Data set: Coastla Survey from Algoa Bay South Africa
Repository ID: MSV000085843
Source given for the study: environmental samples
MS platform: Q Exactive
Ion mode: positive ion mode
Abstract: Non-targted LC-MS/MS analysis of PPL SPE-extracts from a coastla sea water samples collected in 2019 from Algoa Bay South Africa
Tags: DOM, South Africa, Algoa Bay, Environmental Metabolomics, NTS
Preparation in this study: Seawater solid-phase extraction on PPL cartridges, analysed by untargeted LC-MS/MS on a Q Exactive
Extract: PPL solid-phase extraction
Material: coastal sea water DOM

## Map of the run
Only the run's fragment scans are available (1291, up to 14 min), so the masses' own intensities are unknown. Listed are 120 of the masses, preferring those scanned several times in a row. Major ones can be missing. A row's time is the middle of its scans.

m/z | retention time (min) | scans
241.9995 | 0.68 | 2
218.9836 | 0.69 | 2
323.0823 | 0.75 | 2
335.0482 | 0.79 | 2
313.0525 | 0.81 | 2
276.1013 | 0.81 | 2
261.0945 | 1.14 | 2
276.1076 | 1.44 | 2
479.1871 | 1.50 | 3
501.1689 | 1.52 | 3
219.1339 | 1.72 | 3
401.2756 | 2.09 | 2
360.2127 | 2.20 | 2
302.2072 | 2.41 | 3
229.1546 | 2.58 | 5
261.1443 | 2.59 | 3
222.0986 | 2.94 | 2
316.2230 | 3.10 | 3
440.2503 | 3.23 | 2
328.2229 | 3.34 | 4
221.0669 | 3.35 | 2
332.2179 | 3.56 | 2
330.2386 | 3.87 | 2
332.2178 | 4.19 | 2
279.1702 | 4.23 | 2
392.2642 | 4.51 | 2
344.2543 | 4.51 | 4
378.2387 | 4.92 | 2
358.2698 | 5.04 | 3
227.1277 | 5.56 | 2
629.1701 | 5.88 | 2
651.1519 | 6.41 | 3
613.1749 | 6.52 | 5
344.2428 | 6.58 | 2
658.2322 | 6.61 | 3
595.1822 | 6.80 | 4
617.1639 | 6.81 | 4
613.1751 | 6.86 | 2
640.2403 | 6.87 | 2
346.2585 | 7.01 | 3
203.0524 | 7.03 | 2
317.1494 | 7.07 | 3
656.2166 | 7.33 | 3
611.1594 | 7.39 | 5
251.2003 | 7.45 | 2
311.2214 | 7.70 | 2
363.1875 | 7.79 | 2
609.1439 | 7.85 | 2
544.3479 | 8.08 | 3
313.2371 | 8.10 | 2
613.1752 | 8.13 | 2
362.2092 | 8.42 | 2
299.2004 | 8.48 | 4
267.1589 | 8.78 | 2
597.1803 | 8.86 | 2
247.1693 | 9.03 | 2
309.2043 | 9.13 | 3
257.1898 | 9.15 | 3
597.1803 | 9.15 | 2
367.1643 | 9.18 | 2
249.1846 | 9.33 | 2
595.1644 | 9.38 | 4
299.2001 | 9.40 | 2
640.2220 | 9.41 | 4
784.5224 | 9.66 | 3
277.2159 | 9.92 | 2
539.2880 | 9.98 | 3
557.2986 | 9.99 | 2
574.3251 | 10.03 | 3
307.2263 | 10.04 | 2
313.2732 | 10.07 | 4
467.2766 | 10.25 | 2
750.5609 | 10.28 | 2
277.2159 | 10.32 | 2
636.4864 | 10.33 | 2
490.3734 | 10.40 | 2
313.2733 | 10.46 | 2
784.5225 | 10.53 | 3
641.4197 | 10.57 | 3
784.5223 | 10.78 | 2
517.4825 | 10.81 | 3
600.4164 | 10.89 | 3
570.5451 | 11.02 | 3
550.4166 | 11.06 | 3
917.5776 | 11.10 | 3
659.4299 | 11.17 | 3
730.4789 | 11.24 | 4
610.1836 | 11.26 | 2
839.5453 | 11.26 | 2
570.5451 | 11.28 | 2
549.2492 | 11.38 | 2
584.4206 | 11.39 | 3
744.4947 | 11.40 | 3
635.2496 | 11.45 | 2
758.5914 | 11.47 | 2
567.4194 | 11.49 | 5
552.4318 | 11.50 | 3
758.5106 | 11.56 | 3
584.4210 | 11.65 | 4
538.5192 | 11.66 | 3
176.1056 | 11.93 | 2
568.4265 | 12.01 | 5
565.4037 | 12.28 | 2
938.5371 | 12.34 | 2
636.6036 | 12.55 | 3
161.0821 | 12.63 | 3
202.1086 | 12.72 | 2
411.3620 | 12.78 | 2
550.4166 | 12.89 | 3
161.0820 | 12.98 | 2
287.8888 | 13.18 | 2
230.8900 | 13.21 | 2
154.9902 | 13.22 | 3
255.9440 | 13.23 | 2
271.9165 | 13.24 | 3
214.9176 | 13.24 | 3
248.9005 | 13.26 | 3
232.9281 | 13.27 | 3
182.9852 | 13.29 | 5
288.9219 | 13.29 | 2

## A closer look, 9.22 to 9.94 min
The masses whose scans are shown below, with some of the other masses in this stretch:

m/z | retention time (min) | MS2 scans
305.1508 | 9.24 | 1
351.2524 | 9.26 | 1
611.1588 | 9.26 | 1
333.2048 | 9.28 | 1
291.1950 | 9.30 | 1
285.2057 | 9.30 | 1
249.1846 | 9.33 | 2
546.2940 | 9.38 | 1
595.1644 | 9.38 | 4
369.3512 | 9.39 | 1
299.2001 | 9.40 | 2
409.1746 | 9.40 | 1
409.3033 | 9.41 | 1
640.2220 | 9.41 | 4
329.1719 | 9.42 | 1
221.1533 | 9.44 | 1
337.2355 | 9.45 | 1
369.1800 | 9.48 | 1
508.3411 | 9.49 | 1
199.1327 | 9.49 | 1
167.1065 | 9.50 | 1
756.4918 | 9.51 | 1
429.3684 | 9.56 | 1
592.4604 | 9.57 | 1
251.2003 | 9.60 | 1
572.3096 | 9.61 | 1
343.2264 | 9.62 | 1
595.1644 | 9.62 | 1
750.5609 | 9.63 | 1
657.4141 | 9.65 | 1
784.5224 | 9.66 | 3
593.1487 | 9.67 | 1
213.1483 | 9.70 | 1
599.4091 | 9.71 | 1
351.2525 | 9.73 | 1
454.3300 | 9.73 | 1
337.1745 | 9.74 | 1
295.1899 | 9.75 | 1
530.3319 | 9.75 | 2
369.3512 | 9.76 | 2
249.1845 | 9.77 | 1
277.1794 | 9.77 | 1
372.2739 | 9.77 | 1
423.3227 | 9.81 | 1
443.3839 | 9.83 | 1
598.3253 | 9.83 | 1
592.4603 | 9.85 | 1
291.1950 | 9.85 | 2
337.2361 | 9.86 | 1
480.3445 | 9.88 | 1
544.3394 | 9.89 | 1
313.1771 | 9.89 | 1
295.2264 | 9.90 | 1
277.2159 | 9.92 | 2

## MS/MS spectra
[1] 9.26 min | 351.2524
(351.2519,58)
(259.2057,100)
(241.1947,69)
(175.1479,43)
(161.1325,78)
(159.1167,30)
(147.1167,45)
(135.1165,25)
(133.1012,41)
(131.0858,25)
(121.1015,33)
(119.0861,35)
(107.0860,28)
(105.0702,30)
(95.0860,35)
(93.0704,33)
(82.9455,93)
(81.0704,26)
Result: Composition C21H35O4+; not identified further. Estimated probability 1.00.
Assigned peaks: m/z 351.2519 C21H35O4+ (precursor) | m/z 259.2057 C18H27O+ (C3H8O3 lost) | m/z 241.1947 C18H25+ | m/z 175.1479 C13H19+ (C8H16O4 lost) | m/z 161.1325 C12H17+ (C9H18O4 lost) | m/z 159.1167 C12H15+ (C9H20O4 lost) | m/z 147.1167 C11H15+ | m/z 135.1165 C10H15+ | m/z 133.1012 C10H13+ | m/z 131.0858 C10H11+ | m/z 121.1015 C9H13+ | m/z 119.0861 C9H11+ | m/z 107.0860 C8H11+ | m/z 105.0702 C8H9+ | m/z 95.0860 C7H11+ | m/z 93.0704 C7H9+ | m/z 81.0704 C6H9+

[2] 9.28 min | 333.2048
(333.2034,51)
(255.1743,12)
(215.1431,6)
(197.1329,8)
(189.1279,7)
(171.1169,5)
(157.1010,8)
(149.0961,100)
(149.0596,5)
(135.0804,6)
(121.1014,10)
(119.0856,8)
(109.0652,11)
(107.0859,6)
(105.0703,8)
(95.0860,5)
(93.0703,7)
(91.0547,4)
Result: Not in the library, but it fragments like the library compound (CC(C)C1=CC2=CCC3C(C)(C(=O)O)CCCC3(C)C2CC1=O) offset by +15.9949 = +O. So [M+H]+ of C20H28O4. The formula is firmer than the structure.
Assigned peaks: m/z 333.2034 C20H29O4+ (precursor) | m/z 197.1329 C15H17+ (C5H12O4 lost) | m/z 189.1279 C13H17O+ (C7H12O3 lost) | m/z 171.1169 C13H15+ (C7H14O4 lost) | m/z 157.1010 C12H13+ (C8H16O4 lost) | m/z 149.0961 C10H13O+ (C10H16O3 lost) | m/z 149.0596 C9H9O2+ (C11H20O2 lost) | m/z 135.0804 C9H11O+ (C11H18O3 lost) | m/z 121.1014 C9H13+ | m/z 119.0856 C9H11+ | m/z 109.0652 C7H9O+ | m/z 107.0859 C8H11+ | m/z 105.0703 C8H9+ | m/z 95.0860 C7H11+ | m/z 93.0703 C7H9+ | m/z 91.0547 C7H7+

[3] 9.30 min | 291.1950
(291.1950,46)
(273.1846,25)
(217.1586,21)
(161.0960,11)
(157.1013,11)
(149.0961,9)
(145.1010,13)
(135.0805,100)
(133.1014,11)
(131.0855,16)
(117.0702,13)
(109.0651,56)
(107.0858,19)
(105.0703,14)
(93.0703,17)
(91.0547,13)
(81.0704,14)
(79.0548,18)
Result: Level 3: related to the [M+H]+ ion of nandrolone, CC12CCC3C4=C(CCC3C1CCC2O)CC(=O)CC4, with +O (+15.9949 Da). Ion C18H27O3+, neutral C18H26O3. The scaffold is a hypothesis.
Assigned peaks: m/z 291.1950 C18H27O3+ (precursor) | m/z 273.1846 C18H25O2+ (H2O lost) | m/z 161.0960 C11H13O+ (C7H14O2 lost) | m/z 157.1013 C12H13+ (C6H14O3 lost) | m/z 149.0961 C10H13O+ (C8H14O2 lost) | m/z 145.1010 C11H13+ (C7H14O3 lost) | m/z 135.0805 C9H11O+ (C9H16O2 lost) | m/z 133.1014 C10H13+ (C8H14O3 lost) | m/z 131.0855 C10H11+ (C8H16O3 lost) | m/z 117.0702 C9H9+ (C9H18O3 lost) | m/z 109.0651 C7H9O+ (C11H18O2 lost) | m/z 107.0858 C8H11+ (C10H16O3 lost) | m/z 105.0703 C8H9+ (C10H18O3 lost) | m/z 93.0703 C7H9+ (C11H18O3 lost) | m/z 91.0547 C7H7+ | m/z 81.0704 C6H9+ | m/z 79.0548 C6H7+

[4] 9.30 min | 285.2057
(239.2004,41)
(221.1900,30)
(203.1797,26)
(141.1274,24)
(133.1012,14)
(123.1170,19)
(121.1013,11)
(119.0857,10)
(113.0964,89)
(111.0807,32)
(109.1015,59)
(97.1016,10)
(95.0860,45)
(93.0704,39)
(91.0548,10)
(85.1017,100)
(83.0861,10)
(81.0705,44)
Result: Composition C16H29O4+; not identified further. Estimated probability 1.00.
Assigned peaks: m/z 239.2004 C15H27O2+ (CH2O2 lost) | m/z 221.1900 C15H25O+ (CH2O2 + H2O lost) | m/z 203.1797 C15H23+ | m/z 141.1274 C9H17O+ (C7H12O3 lost) | m/z 133.1012 C10H13+ | m/z 123.1170 C9H15+ (C7H14O4 lost) | m/z 121.1013 C9H13+ (C7H16O4 lost) | m/z 119.0857 C9H11+ | m/z 113.0964 C7H13O+ (C9H16O3 lost) | m/z 111.0807 C7H11O+ (C9H18O3 lost) | m/z 109.1015 C8H13+ (C8H16O4 lost) | m/z 97.1016 C7H13+ (C9H16O4 lost) | m/z 95.0860 C7H11+ (C9H18O4 lost) | m/z 93.0704 C7H9+ (C9H20O4 lost) | m/z 91.0548 C7H7+ | m/z 85.1017 C6H13+ | m/z 83.0861 C6H11+ | m/z 81.0705 C6H9+

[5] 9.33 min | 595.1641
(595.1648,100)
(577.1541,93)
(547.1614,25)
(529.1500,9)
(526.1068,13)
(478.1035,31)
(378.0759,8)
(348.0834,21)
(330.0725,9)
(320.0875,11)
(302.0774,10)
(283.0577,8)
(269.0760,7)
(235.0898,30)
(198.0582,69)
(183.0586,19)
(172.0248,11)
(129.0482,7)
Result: Precursor loses H2O to 577.1541, CH4S to 547.1614. By mass alone: 172.0248 C6H6NO5+. No formula scored well. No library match.

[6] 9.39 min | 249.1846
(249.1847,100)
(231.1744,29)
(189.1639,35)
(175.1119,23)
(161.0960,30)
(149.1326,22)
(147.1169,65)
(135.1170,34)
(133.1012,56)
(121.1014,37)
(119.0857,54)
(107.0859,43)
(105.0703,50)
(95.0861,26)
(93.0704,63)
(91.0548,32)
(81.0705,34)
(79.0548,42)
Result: Composition C16H25O2+; not identified further. Estimated probability 1.00.
Assigned peaks: m/z 249.1847 C16H25O2+ (precursor) | m/z 231.1744 C16H23O+ (H2O lost) | m/z 189.1639 C14H21+ (C2H4O2 lost) | m/z 175.1119 C12H15O+ (C4H10O lost) | m/z 161.0960 C11H13O+ (C5H12O lost) | m/z 149.1326 C11H17+ (C5H8O2 lost) | m/z 147.1169 C11H15+ (C5H10O2 lost) | m/z 135.1170 C10H15+ (C6H10O2 lost) | m/z 133.1012 C10H13+ (C6H12O2 lost) | m/z 121.1014 C9H13+ (C7H12O2 lost) | m/z 119.0857 C9H11+ (C7H14O2 lost) | m/z 107.0859 C8H11+ (C8H14O2 lost) | m/z 105.0703 C8H9+ (C8H16O2 lost) | m/z 95.0861 C7H11+ (C9H14O2 lost) | m/z 93.0704 C7H9+ (C9H16O2 lost) | m/z 91.0548 C7H7+ (C9H18O2 lost) | m/z 81.0705 C6H9+ (C10H16O2 lost) | m/z 79.0548 C6H7+ (C10H18O2 lost)

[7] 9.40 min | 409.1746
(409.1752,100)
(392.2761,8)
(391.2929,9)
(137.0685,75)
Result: Tentative composition C21H26N2NaO5+. Another ion of the same compound would help confirm this. Estimated probability 0.55.
Assigned peaks: m/z 409.1752 C21H26N2NaO5+ (precursor) | m/z 137.0685 C5H10N2NaO+

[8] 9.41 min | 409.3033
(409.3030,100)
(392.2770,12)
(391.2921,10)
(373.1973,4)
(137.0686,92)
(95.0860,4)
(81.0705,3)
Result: Ion C21H42N2NaO4+, likely [M+Na]+ of C21H42N2O4; structure open. Estimated probability 0.98.
Assigned peaks: m/z 409.3030 C21H42N2NaO4+ (precursor) | m/z 392.2770 C21H39NNaO4+ (NH3 lost) | m/z 137.0686 C5H10N2NaO+ | m/z 95.0860 C7H11+

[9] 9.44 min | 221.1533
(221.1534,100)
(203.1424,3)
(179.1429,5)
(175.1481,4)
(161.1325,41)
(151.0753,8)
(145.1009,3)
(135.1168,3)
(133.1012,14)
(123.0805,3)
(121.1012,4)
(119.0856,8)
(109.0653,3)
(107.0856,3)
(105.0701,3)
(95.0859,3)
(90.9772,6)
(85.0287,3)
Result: Composition C14H21O2+; not identified further. Estimated probability 1.00.
Assigned peaks: m/z 221.1534 C14H21O2+ (precursor) | m/z 203.1424 C14H19O+ (H2O lost) | m/z 179.1429 C12H19O+ (C2H2O lost) | m/z 175.1481 C13H19+ (CH2O2 lost) | m/z 161.1325 C12H17+ (C2H4O2 lost) | m/z 151.0753 C9H11O2+ (C5H10 lost) | m/z 145.1009 C11H13+ (C3H8O2 lost) | m/z 135.1168 C10H15+ (C4H6O2 lost) | m/z 133.1012 C10H13+ (C4H8O2 lost) | m/z 123.0805 C8H11O+ (C6H10O lost) | m/z 121.1012 C9H13+ (C5H8O2 lost) | m/z 119.0856 C9H11+ (C5H10O2 lost) | m/z 109.0653 C7H9O+ (C7H12O lost) | m/z 107.0856 C8H11+ (C6H10O2 lost) | m/z 105.0701 C8H9+ (C6H12O2 lost) | m/z 95.0859 C7H11+ (C7H10O2 lost) | m/z 85.0287 C4H5O2+ (C10H16 lost)

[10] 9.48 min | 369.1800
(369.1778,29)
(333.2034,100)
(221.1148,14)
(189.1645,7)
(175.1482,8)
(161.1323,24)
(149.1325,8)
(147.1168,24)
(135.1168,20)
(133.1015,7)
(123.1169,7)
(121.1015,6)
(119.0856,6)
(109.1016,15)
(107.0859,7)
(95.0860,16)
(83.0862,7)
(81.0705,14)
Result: Tentative composition C21H25N2O4+. Another ion of the same compound would help confirm this.

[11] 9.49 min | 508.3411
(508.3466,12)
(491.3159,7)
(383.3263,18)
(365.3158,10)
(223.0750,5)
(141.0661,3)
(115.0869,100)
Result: Ion C24H50N3O6S+, likely [M+H]+ of C24H49N3O6S; structure open. Estimated probability 0.97.
Assigned peaks: m/z 508.3466 C24H50N3O6S+ (precursor) | m/z 491.3159 C24H47N2O6S+ (NH3 lost) | m/z 383.3263 C22H43N2O3+ (C2H7NO3S lost) | m/z 365.3158 C22H41N2O2+ | m/z 115.0869 C5H11N2O+

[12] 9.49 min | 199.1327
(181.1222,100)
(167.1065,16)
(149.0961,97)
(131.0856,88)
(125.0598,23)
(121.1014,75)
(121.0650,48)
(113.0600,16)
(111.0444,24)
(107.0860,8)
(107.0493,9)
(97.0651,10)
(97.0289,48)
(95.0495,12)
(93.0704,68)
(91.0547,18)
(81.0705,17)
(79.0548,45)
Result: Composition C11H19O3+; not identified further. Estimated probability 1.00.
Assigned peaks: m/z 181.1222 C11H17O2+ (H2O lost) | m/z 167.1065 C10H15O2+ (CH4O lost) | m/z 149.0961 C10H13O+ | m/z 131.0856 C10H11+ | m/z 125.0598 C7H9O2+ (C4H10O lost) | m/z 121.1014 C9H13+ (C2H6O3 lost) | m/z 121.0650 C8H9O+ | m/z 113.0600 C6H9O2+ (C5H10O lost) | m/z 111.0444 C6H7O2+ (C5H12O lost) | m/z 107.0860 C8H11+ (C3H8O3 lost) | m/z 107.0493 C7H7O+ | m/z 97.0651 C6H9O+ (C5H10O2 lost) | m/z 97.0289 C5H5O2+ (C6H14O lost) | m/z 95.0495 C6H7O+ (C5H12O2 lost) | m/z 93.0704 C7H9+ (C4H10O3 lost) | m/z 91.0547 C7H7+ | m/z 81.0705 C6H9+ (C5H10O3 lost) | m/z 79.0548 C6H7+ (C5H12O3 lost)

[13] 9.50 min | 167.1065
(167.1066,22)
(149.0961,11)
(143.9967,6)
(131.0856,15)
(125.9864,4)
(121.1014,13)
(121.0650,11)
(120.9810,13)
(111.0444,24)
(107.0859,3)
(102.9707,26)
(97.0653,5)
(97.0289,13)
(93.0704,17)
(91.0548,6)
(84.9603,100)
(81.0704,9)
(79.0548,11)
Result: Tentative composition C10H15O2+.

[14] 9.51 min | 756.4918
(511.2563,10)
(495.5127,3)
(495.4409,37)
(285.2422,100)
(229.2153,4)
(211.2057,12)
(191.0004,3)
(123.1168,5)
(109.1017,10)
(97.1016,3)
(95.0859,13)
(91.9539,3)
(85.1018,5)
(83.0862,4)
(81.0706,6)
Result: SQDG 14:0_14:0, C37H70O12S, [M+NH4]+; sulfoquinovosyldiacylglycerol by its class-specific fragments.
Assigned peaks: m/z 511.2563 C23H43O10S+ | m/z 495.4409 C31H59O4+ | m/z 285.2422 C17H33O3+ | m/z 211.2057 C14H27O+ | m/z 123.1168 C9H15+ | m/z 109.1017 C8H13+ | m/z 95.0859 C7H11+ | m/z 85.1018 C6H13+ | m/z 83.0862 C6H11+ | m/z 81.0706 C6H9+

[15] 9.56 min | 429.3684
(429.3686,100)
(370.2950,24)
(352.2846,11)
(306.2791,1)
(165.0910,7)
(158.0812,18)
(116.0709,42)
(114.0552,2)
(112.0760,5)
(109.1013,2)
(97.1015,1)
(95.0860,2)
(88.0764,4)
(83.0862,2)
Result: Tentative composition C24H49N2O4+. Estimated probability 0.69.
Assigned peaks: m/z 429.3686 C24H49N2O4+ (precursor) | m/z 370.2950 C21H40NO4+ (C3H9N lost) | m/z 352.2846 C21H38NO3+ | m/z 165.0910 C10H13O2+ | m/z 158.0812 C7H12NO3+ | m/z 116.0709 C5H10NO2+ | m/z 114.0552 C5H8NO2+ | m/z 112.0760 C6H10NO+ | m/z 88.0764 C4H10NO+ | m/z 83.0862 C6H11+

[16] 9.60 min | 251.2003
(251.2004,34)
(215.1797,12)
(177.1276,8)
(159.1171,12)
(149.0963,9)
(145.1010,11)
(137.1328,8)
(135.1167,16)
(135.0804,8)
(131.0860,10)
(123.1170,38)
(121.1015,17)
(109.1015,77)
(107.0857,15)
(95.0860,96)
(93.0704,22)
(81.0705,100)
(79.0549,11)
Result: Composition C16H27O2+; not identified further. Estimated probability 1.00. Class: Fatty Acyls.
Assigned peaks: m/z 251.2004 C16H27O2+ (precursor) | m/z 215.1797 C16H23+ (2 H2O lost) | m/z 177.1276 C12H17O+ (C4H10O lost) | m/z 149.0963 C10H13O+ (C6H14O lost) | m/z 137.1328 C10H17+ (C6H10O2 lost) | m/z 135.1167 C10H15+ (C6H12O2 lost) | m/z 135.0804 C9H11O+ (C7H16O lost) | m/z 131.0860 C10H11+ | m/z 123.1170 C9H15+ (C7H12O2 lost) | m/z 121.1015 C9H13+ (C7H14O2 lost) | m/z 109.1015 C8H13+ (C8H14O2 lost) | m/z 107.0857 C8H11+ (C8H16O2 lost) | m/z 95.0860 C7H11+ (C9H16O2 lost) | m/z 93.0704 C7H9+ (C9H18O2 lost) | m/z 81.0705 C6H9+ (C10H18O2 lost) | m/z 79.0549 C6H7+ (C10H20O2 lost)

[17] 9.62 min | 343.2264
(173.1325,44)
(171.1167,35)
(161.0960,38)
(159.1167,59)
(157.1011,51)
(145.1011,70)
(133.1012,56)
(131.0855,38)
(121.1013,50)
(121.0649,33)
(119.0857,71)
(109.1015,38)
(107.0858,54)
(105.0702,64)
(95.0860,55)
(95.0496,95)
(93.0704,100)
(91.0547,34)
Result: Composition C22H31O3+; not identified further. Estimated probability 1.00.
Assigned peaks: m/z 173.1325 C13H17+ (C9H14O3 lost) | m/z 171.1167 C13H15+ (C9H16O3 lost) | m/z 161.0960 C11H13O+ (C11H18O2 lost) | m/z 159.1167 C12H15+ (C10H16O3 lost) | m/z 157.1011 C12H13+ (C10H18O3 lost) | m/z 145.1011 C11H13+ (C11H18O3 lost) | m/z 133.1012 C10H13+ | m/z 131.0855 C10H11+ | m/z 121.1013 C9H13+ | m/z 121.0649 C8H9O+ | m/z 119.0857 C9H11+ | m/z 109.1015 C8H13+ | m/z 107.0858 C8H11+ | m/z 105.0702 C8H9+ | m/z 95.0860 C7H11+ | m/z 95.0496 C6H7O+ | m/z 93.0704 C7H9+ | m/z 91.0547 C7H7+

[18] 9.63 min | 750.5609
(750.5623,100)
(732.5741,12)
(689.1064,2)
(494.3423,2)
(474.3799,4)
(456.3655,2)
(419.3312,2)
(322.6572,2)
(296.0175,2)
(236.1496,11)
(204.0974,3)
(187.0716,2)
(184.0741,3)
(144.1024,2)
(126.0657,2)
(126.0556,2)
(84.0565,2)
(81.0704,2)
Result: By mass alone: 144.1024 C7H14NO2+, 126.0556 C6H8NO2+, 81.0704 C6H9+. No formula scored well. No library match.

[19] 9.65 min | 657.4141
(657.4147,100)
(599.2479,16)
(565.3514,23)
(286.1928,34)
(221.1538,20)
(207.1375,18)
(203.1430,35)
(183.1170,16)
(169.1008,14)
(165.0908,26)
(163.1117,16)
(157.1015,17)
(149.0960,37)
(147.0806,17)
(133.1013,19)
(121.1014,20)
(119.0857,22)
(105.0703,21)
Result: Ion C42H57O6+, likely [M+H]+ of C42H56O6; structure open. Estimated probability 0.80.
Assigned peaks: m/z 657.4147 C42H57O6+ (precursor) | m/z 565.3514 C35H49O6+ (C7H8 lost) | m/z 286.1928 C19H26O2+• | m/z 221.1538 C14H21O2+ | m/z 207.1375 C13H19O2+ | m/z 203.1430 C14H19O+ | m/z 183.1170 C14H15+ | m/z 169.1008 C13H13+ | m/z 165.0908 C10H13O2+ | m/z 163.1117 C11H15O+ | m/z 157.1015 C12H13+ | m/z 149.0960 C10H13O+ | m/z 147.0806 C10H11O+ | m/z 133.1013 C10H13+ | m/z 121.1014 C9H13+ | m/z 119.0857 C9H11+ | m/z 105.0703 C8H9+

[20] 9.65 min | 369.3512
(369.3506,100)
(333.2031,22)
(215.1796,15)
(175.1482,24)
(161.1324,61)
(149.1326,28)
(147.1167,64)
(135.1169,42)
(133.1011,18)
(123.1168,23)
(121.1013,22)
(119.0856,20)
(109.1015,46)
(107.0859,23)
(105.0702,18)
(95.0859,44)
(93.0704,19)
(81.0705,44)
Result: Composition C27H45+; not identified further. Estimated probability 1.00.
Assigned peaks: m/z 369.3506 C27H45+ (precursor) | m/z 215.1796 C16H23+ (C11H22 lost) | m/z 175.1482 C13H19+ (C14H26 lost) | m/z 161.1324 C12H17+ | m/z 149.1326 C11H17+ | m/z 147.1167 C11H15+ | m/z 135.1169 C10H15+ | m/z 133.1011 C10H13+ | m/z 123.1168 C9H15+ | m/z 121.1013 C9H13+ | m/z 119.0856 C9H11+ | m/z 109.1015 C8H13+ | m/z 107.0859 C8H11+ | m/z 105.0702 C8H9+ | m/z 95.0859 C7H11+ | m/z 93.0704 C7H9+ | m/z 81.0705 C6H9+

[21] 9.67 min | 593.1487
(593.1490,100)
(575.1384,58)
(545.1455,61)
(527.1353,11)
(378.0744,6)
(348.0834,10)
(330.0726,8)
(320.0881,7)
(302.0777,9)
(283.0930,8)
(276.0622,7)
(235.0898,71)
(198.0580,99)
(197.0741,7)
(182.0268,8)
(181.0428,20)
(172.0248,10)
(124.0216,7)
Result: Precursor loses H2O to 575.1384, CH4S to 545.1455. By mass alone: 172.0248 C6H6NO5+. Tentative formulas, best first: C32H25N4O6S+ 0.17. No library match.

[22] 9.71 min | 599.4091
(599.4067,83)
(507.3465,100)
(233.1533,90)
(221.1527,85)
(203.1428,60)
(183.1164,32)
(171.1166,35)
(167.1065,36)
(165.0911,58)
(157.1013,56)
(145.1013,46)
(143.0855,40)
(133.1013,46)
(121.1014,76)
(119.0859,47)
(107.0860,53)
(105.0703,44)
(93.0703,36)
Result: By mass alone: 171.1166 C13H15+, 157.1013 C12H13+, 145.1013 C11H13+, 143.0855 C11H11+, 133.1013 C10H13+, 121.1014 C9H13+, 119.0859 C9H11+, 107.0860 C8H11+, 105.0703 C8H9+, 93.0703 C7H9+. No formula scored well. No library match.

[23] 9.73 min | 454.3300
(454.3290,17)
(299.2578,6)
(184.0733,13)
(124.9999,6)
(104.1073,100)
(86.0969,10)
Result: Likely the lipid LPC O-14:0 (C22H48NO6P, [M+H]+). Estimated probability 0.80.
Assigned peaks: m/z 454.3290 C22H49NO6P+ (precursor) | m/z 299.2578 C18H35O3+ | m/z 184.0733 C5H15NO4P+ | m/z 124.9999 C2H6O4P+ | m/z 104.1073 C5H14NO+ | m/z 86.0969 C5H12N+

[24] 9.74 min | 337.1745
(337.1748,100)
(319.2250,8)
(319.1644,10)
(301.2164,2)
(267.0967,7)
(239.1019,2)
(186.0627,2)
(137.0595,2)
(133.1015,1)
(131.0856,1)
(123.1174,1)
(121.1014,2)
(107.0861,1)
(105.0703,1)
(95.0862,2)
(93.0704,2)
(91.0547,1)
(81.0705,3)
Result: Precursor loses H2O to 319.1644. By mass alone: 133.1015 C10H13+, 131.0856 C10H11+, 123.1174 C9H15+, 121.1014 C9H13+, 107.0861 C8H11+, 105.0703 C8H9+, 95.0862 C7H11+, 93.0704 C7H9+, 91.0547 C7H7+, 81.0705 C6H9+. No formula scored well. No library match.

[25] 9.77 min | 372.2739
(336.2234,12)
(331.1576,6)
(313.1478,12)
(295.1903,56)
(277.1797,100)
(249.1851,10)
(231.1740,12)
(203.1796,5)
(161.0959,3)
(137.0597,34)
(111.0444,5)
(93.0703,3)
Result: Tentative composition C20H38NO5+. Estimated probability 0.62.
Assigned peaks: m/z 295.1903 C17H27O4+ | m/z 277.1797 C17H25O3+ | m/z 203.1796 C15H23+ | m/z 137.0597 C8H9O2+ | m/z 111.0444 C6H7O2+

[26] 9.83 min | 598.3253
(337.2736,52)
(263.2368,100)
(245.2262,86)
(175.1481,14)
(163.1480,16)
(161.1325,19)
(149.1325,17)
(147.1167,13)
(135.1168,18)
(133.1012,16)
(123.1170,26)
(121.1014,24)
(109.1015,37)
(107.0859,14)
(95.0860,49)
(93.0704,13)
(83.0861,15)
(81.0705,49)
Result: A weak lead: SQMG 18:2, C27H48O11S, [M+NH4]+. Estimated probability 0.57.
Assigned peaks: m/z 337.2736 C21H37O3+ | m/z 263.2368 C18H31O+ | m/z 245.2262 C18H29+ | m/z 175.1481 C13H19+ | m/z 163.1480 C12H19+ | m/z 161.1325 C12H17+ | m/z 149.1325 C11H17+ | m/z 147.1167 C11H15+ | m/z 135.1168 C10H15+ | m/z 133.1012 C10H13+ | m/z 123.1170 C9H15+ | m/z 121.1014 C9H13+ | m/z 109.1015 C8H13+ | m/z 107.0859 C8H11+ | m/z 95.0860 C7H11+ | m/z 93.0704 C7H9+ | m/z 83.0861 C6H11+ | m/z 81.0705 C6H9+

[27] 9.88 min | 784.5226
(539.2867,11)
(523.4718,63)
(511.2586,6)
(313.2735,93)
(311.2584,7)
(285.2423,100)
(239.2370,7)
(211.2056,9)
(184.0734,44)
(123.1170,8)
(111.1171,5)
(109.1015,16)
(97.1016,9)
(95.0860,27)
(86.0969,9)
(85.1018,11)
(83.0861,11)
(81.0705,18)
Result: SQDG 14:0_16:0, C39H74O12S, [M+NH4]+; sulfoquinovosyldiacylglycerol by its class-specific fragments.
Assigned peaks: m/z 523.4718 C33H63O4+ | m/z 511.2586 C23H43O10S+ | m/z 313.2735 C19H37O3+ | m/z 311.2584 C19H35O3+ | m/z 285.2423 C17H33O3+ | m/z 239.2370 C16H31O+ | m/z 211.2056 C14H27O+ | m/z 123.1170 C9H15+ | m/z 111.1171 C8H15+ | m/z 109.1015 C8H13+ | m/z 97.1016 C7H13+ | m/z 95.0860 C7H11+ | m/z 85.1018 C6H13+ | m/z 83.0861 C6H11+ | m/z 81.0705 C6H9+

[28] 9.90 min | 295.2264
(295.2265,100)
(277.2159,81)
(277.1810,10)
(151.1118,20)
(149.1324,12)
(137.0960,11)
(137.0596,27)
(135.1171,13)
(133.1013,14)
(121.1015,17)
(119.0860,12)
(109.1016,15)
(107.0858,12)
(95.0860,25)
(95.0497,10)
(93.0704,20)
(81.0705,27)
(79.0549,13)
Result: Composition C18H31O3+; not identified further. Estimated probability 1.00.
Assigned peaks: m/z 295.2265 C18H31O3+ (precursor) | m/z 277.2159 C18H29O2+ (H2O lost) | m/z 151.1118 C10H15O+ (C8H16O2 lost) | m/z 149.1324 C11H17+ (C7H14O3 lost) | m/z 137.0960 C9H13O+ (C9H18O2 lost) | m/z 137.0596 C8H9O2+ (C10H22O lost) | m/z 135.1171 C10H15+ (C8H16O3 lost) | m/z 133.1013 C10H13+ (C8H18O3 lost) | m/z 121.1015 C9H13+ (C9H18O3 lost) | m/z 119.0860 C9H11+ (C9H20O3 lost) | m/z 109.1016 C8H13+ (C10H18O3 lost) | m/z 107.0858 C8H11+ (C10H20O3 lost) | m/z 95.0860 C7H11+ | m/z 95.0497 C6H7O+ | m/z 93.0704 C7H9+ | m/z 81.0705 C6H9+ | m/z 79.0549 C6H7+

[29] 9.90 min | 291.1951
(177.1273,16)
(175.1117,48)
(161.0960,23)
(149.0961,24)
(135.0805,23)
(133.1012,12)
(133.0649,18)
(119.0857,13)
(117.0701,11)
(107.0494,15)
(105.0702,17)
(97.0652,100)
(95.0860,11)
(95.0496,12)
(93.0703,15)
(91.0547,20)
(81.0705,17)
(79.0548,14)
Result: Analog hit: Medrysone | CC(=O)C1CCC2C3CC(C)C4=CC(=O)CCC4(C)C3C(O)CC12C | [M+H]+ | delta -54.0470 | -C4H6. Likely C18H26O3, observed as [M+H]+. The scaffold is a hypothesis.
Assigned peaks: m/z 177.1273 C12H17O+ (C6H10O2 lost) | m/z 175.1117 C12H15O+ (C6H12O2 lost) | m/z 161.0960 C11H13O+ (C7H14O2 lost) | m/z 149.0961 C10H13O+ (C8H14O2 lost) | m/z 135.0805 C9H11O+ (C9H16O2 lost) | m/z 133.1012 C10H13+ (C8H14O3 lost) | m/z 119.0857 C9H11+ (C9H16O3 lost) | m/z 117.0701 C9H9+ (C9H18O3 lost) | m/z 107.0494 C7H7O+ (C11H20O2 lost) | m/z 105.0702 C8H9+ (C10H18O3 lost) | m/z 97.0652 C6H9O+ (C12H18O2 lost) | m/z 95.0860 C7H11+ (C11H16O3 lost) | m/z 95.0496 C6H7O+ (C12H20O2 lost) | m/z 93.0703 C7H9+ (C11H18O3 lost) | m/z 91.0547 C7H7+ | m/z 81.0705 C6H9+ | m/z 79.0548 C6H7+

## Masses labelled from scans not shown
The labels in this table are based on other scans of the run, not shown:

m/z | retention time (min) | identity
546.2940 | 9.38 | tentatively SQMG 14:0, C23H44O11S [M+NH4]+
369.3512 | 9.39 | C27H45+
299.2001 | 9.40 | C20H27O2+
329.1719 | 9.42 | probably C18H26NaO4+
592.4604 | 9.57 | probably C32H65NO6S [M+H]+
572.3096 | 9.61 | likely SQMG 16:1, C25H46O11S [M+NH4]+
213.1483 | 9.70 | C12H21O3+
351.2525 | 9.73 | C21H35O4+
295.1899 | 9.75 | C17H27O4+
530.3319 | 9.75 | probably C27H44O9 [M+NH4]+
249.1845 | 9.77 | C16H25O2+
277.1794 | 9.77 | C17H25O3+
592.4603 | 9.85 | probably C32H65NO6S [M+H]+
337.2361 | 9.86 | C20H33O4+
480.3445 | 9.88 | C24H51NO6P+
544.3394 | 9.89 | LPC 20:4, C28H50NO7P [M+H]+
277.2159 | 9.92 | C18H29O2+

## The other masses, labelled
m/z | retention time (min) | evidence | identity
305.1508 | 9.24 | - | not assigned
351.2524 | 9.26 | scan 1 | C21H35O4+
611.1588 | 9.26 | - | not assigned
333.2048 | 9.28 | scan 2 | probably C20H28O4 [M+H]+
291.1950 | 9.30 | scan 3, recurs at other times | probably C18H26O3 [M+H]+ (perhaps background, or a peak's tail)
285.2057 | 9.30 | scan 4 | C16H29O4+
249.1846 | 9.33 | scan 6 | C16H25O2+
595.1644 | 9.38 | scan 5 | not assigned
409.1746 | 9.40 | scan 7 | tentatively C21H26N2NaO5+
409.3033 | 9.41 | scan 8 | probably C21H42N2O4 [M+Na]+
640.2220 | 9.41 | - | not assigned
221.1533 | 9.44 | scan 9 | C14H21O2+
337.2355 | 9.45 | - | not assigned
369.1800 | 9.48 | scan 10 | tentatively C21H25N2O4+
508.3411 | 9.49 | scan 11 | probably C24H49N3O6S [M+H]+
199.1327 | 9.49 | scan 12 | C11H19O3+
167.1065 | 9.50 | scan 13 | tentatively C10H15O2+
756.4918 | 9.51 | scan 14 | SQDG 14:0_14:0, C37H70O12S [M+NH4]+
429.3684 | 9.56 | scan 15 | tentatively C24H49N2O4+
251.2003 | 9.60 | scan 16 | C16H27O2+
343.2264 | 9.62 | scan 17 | C22H31O3+
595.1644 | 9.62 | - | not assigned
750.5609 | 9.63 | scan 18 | not assigned
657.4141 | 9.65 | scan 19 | probably C42H56O6 [M+H]+
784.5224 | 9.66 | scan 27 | SQDG 14:0_16:0, C39H74O12S [M+NH4]+
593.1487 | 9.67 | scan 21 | not assigned
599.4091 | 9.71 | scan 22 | not assigned
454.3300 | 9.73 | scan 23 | likely LPC O-14:0, C22H48NO6P [M+H]+
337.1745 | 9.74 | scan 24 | not assigned
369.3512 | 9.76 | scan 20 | C27H45+
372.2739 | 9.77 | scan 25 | tentatively C20H38NO5+
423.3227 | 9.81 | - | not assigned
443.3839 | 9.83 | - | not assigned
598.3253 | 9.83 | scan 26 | tentatively SQMG 18:2, C27H48O11S [M+NH4]+
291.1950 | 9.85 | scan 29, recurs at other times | probably C18H26O3 [M+H]+ (perhaps background, or a peak's tail)
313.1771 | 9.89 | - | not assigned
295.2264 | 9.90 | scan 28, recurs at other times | C18H31O3+ (perhaps background, or a peak's tail)